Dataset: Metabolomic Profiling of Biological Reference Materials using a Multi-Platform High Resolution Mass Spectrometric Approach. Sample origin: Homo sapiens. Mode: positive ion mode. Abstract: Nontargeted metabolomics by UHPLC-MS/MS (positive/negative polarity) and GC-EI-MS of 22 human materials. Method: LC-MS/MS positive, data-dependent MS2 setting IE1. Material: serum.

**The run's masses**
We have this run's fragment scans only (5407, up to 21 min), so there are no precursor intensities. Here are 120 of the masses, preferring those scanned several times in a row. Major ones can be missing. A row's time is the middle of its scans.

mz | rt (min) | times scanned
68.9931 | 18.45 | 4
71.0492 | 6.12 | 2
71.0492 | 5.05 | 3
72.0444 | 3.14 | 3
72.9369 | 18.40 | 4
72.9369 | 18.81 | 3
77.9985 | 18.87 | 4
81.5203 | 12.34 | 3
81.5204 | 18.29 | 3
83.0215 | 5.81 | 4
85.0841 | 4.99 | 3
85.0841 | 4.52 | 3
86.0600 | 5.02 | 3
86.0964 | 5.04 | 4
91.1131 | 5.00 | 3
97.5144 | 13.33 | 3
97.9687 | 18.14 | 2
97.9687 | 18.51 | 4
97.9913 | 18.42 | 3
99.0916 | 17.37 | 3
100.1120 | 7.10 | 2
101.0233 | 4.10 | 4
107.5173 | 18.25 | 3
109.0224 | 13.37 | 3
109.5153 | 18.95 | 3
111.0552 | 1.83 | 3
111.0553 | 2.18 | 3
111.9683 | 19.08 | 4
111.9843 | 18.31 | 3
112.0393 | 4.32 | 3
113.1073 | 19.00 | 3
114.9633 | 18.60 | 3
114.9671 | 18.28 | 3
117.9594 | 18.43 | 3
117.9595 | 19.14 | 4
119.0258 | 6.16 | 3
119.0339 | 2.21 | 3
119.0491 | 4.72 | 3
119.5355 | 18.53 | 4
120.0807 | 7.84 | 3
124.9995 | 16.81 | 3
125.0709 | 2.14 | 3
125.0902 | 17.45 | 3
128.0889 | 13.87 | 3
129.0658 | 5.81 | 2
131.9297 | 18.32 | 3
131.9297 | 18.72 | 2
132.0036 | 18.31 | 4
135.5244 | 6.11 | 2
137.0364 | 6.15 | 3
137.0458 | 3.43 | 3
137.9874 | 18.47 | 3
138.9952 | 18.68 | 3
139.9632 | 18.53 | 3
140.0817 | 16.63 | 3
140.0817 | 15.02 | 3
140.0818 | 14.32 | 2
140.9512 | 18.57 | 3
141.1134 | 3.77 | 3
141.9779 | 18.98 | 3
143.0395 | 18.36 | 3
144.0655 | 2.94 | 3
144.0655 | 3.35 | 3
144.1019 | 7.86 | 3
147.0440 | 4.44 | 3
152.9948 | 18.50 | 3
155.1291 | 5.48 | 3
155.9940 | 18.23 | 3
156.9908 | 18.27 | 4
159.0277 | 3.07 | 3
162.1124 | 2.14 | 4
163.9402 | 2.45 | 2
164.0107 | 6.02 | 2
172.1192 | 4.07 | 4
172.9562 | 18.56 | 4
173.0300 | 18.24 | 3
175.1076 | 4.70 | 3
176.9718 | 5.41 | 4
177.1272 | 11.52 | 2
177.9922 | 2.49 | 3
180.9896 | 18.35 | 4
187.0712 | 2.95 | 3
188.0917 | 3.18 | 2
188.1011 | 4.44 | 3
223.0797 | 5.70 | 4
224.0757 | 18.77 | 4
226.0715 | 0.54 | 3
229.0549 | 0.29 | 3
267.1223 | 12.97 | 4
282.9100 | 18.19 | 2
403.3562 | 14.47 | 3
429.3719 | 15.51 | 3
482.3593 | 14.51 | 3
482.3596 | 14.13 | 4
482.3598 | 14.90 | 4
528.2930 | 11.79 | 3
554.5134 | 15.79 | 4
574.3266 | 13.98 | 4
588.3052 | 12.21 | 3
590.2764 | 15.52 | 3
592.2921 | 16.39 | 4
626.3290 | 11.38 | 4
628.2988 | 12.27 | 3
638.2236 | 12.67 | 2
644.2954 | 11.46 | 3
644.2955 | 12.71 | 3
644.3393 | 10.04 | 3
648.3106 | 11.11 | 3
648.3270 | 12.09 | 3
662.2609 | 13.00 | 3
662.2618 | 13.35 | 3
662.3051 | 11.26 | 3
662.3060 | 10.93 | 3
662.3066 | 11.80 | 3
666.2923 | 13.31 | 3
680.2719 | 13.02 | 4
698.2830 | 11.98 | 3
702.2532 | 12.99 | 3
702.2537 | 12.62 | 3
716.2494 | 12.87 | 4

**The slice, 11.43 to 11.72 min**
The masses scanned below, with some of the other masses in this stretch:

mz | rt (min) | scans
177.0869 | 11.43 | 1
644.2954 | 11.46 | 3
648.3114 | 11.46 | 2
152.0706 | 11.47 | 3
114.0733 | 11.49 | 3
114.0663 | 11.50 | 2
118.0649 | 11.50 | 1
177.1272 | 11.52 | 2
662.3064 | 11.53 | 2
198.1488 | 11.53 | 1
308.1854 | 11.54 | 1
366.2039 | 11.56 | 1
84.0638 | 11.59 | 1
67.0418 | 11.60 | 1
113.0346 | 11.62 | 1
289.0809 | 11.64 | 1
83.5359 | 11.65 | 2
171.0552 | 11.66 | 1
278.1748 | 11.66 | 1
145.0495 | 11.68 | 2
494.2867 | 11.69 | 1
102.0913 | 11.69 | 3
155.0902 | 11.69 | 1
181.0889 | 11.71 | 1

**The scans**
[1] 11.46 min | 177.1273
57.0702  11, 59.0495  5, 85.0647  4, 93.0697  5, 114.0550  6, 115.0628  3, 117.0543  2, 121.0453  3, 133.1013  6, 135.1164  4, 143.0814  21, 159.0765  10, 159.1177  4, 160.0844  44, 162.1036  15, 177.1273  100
Likely formula C12H16O ([M+H]+, ion C12H17O+).

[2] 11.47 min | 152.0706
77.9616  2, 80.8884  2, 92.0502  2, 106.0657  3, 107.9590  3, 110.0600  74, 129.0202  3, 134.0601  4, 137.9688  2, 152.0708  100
Likely Acetaminophen, CC(=O)Nc1ccc(O)cc1 (C8H9NO2, [M+H]+).
Peak formulas, by exact mass: 106.0657 C7H8N+ loss of CH2O2; 110.0600 C6H8NO+ loss of C2H2O; 134.0601 C8H8NO+ loss of H2O; 152.0708 precursor
Chance of each structure for C8H9NO2 [M+H]+: Acetaminophen, CC(=O)Nc1ccc(O)cc1: 82%; not listed: 18%

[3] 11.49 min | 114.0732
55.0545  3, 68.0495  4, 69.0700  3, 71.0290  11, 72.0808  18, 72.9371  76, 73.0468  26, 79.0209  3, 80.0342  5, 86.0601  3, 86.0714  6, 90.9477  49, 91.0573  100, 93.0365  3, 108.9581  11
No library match. Formula: undetermined.

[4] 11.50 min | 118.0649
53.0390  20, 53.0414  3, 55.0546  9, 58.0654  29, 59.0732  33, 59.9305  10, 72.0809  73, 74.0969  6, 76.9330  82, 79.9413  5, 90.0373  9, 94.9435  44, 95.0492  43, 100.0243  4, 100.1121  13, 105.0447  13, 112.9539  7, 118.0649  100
The ion is C8H8N+.

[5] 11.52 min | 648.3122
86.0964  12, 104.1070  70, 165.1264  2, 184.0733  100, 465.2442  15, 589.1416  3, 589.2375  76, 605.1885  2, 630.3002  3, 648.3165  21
Best ion formula, uncertain: C28H52NNaO12P+.
Peak formulas, by exact mass: 86.0964 C5H12N+; 104.1070 C5H14NO+; 589.2375 C25H43NaO12P+ loss of C3H9N; 648.3165 precursor

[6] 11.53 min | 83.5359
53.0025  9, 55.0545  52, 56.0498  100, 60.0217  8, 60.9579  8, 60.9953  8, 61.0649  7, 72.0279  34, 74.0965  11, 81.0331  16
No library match. Formula: undetermined.

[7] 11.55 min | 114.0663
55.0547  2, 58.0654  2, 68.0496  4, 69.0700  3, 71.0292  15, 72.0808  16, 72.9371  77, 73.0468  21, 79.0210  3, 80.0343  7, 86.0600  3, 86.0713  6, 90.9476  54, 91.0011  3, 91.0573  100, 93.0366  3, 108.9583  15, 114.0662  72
Best ion formula, uncertain: C4H8N3O+. The call may need more than this one scan. Some main peaks are unassigned, so the spectrum may be mixed.

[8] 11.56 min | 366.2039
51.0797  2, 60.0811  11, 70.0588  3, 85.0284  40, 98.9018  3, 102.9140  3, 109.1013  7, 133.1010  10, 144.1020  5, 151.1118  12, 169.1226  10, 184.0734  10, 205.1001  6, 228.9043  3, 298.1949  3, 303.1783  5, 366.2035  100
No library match. Candidate ion formulas, none certain: C16H33NO6P+ 0.18. Fragments with one fitting formula: 169.1226 C10H17O2+, 151.1118 C10H15O+, 144.1020 C7H14NO2+, 133.1010 C10H13+, 109.1013 C8H13+, 85.0284 C4H5O2+, 60.0811 C3H10N+. Often a marker: 85.0284 (the acylcarnitine marker); isomers are possible.

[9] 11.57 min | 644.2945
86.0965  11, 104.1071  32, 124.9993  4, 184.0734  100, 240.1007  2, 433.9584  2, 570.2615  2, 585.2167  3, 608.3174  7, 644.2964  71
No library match. Formula: undetermined. Fragments with one fitting formula: 104.1071 C5H14NO+, 86.0965 C5H12N+. Often a marker: 104.1071 (choline); isomers are possible.

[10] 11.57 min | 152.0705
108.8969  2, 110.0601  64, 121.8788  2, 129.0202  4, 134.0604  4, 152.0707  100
The ion is C8H10NO2+.
Peak formulas, by exact mass: 110.0601 C6H8NO+ loss of C2H2O; 134.0604 C8H8NO+ loss of H2O; 152.0707 precursor

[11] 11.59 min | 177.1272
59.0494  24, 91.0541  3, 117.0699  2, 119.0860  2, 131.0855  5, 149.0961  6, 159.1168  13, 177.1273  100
The ion is C12H17O+.
Peak formulas, by exact mass: 59.0494 C3H7O+; 91.0541 C7H7+ loss of C5H10O; 117.0699 C9H9+ loss of C3H8O; 119.0860 C9H11+ loss of C3H6O; 131.0855 C10H11+ loss of C2H6O; 149.0961 C10H13O+ loss of C2H4; 159.1168 C12H15+ loss of H2O; 177.1273 precursor

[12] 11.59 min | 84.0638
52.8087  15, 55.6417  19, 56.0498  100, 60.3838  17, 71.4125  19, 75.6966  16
Likely formula C4H6N2 ([M+H]+, ion C4H7N2+). The selected precursor is its M+1 isotope peak.

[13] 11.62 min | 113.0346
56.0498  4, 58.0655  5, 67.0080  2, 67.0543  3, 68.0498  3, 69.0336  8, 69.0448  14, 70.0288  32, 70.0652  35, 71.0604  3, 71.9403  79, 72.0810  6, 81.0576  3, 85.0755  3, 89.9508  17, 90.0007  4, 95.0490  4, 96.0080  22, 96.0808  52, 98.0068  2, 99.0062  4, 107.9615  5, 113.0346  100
Likely formula C4H4N2O2 ([M+H]+, ion C4H5N2O2+).

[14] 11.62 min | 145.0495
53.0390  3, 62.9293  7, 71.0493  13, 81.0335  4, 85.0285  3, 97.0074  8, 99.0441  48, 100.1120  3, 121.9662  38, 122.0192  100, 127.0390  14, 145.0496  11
The ion is C6H9O4+. May be an in-source fragment. Some main peaks are unassigned, so the spectrum may be mixed.

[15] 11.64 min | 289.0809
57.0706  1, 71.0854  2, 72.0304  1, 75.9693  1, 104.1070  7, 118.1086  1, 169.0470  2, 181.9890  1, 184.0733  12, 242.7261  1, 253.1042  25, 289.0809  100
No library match. Formula: undetermined. Losses from the precursor: HCl to 253.1042. Fragments with one fitting formula: 104.1070 C5H14NO+, 71.0854 C5H11+. Often a marker: 104.1070 (choline); isomers are possible.

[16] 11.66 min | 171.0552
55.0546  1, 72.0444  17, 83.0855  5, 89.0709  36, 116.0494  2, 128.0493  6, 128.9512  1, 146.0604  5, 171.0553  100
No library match. Formula: undetermined. Losses from the precursor: HNCO to 128.0493. Fragments with one fitting formula: 128.0493 C9H6N+, 116.0494 C8H6N+, 83.0855 C6H11+.

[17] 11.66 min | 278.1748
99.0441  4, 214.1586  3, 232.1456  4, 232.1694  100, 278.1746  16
Likely formula C16H23NO3 ([M+H]+, ion C16H24NO3+).
Peak formulas, by exact mass: 232.1694 C15H22NO+ loss of CH2O2; 278.1746 precursor

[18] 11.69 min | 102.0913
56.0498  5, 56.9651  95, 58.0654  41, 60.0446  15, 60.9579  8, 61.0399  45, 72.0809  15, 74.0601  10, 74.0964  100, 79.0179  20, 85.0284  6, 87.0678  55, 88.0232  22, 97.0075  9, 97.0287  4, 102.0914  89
The ion is C5H12NO+.
Peak formulas, by exact mass: 56.0498 C3H6N+ loss of C2H6O; 58.0654 C3H8N+ loss of C2H4O; 60.0446 C2H6NO+ loss of C3H6; 72.0809 C4H10N+ loss of CH2O; 74.0601 C3H8NO+ loss of C2H4; 74.0964 C4H12N+ loss of CO; 102.0914 precursor

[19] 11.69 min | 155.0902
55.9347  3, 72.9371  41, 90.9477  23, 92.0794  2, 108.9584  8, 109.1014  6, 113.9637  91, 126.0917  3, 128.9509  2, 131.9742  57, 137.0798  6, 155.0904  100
Likely inorganic or metal-containing ion.

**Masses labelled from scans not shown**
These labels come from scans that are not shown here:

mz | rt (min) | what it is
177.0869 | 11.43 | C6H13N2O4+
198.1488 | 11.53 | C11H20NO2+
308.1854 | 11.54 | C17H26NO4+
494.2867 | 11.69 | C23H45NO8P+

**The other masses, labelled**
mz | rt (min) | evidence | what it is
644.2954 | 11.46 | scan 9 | not assigned
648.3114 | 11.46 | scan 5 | tentatively C28H52NNaO12P+
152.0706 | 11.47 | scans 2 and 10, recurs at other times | likely Acetaminophen, C8H9NO2 [M+H]+ (perhaps background, or a peak's tail)
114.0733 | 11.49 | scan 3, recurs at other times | not assigned (perhaps background, or a peak's tail)
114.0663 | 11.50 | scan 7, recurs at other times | tentatively C4H8N3O+ (the spectrum may be mixed) (perhaps background, or a peak's tail)
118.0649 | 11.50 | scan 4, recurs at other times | probably C8H8N+ (perhaps background, or a peak's tail)
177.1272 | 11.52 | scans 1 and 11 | probably C12H16O [M+H]+
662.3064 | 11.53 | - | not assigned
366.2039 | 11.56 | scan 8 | not assigned
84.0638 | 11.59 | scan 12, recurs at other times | perhaps an isotope peak of C4H7N2+ (perhaps background, or a peak's tail)
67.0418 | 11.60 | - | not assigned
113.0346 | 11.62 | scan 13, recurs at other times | probably C4H4N2O2 [M+H]+ (perhaps background, or a peak's tail)
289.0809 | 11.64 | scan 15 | not assigned
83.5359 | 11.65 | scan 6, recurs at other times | not assigned (perhaps background, or a peak's tail)
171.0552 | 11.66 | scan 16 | not assigned
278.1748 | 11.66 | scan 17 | probably C16H23NO3 [M+H]+
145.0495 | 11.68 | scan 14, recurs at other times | probably C6H9O4+ (the spectrum may be mixed) (perhaps background, or a peak's tail)
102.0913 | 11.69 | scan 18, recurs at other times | C5H12NO+ (perhaps background, or a peak's tail)
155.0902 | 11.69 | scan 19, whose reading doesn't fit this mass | not assigned
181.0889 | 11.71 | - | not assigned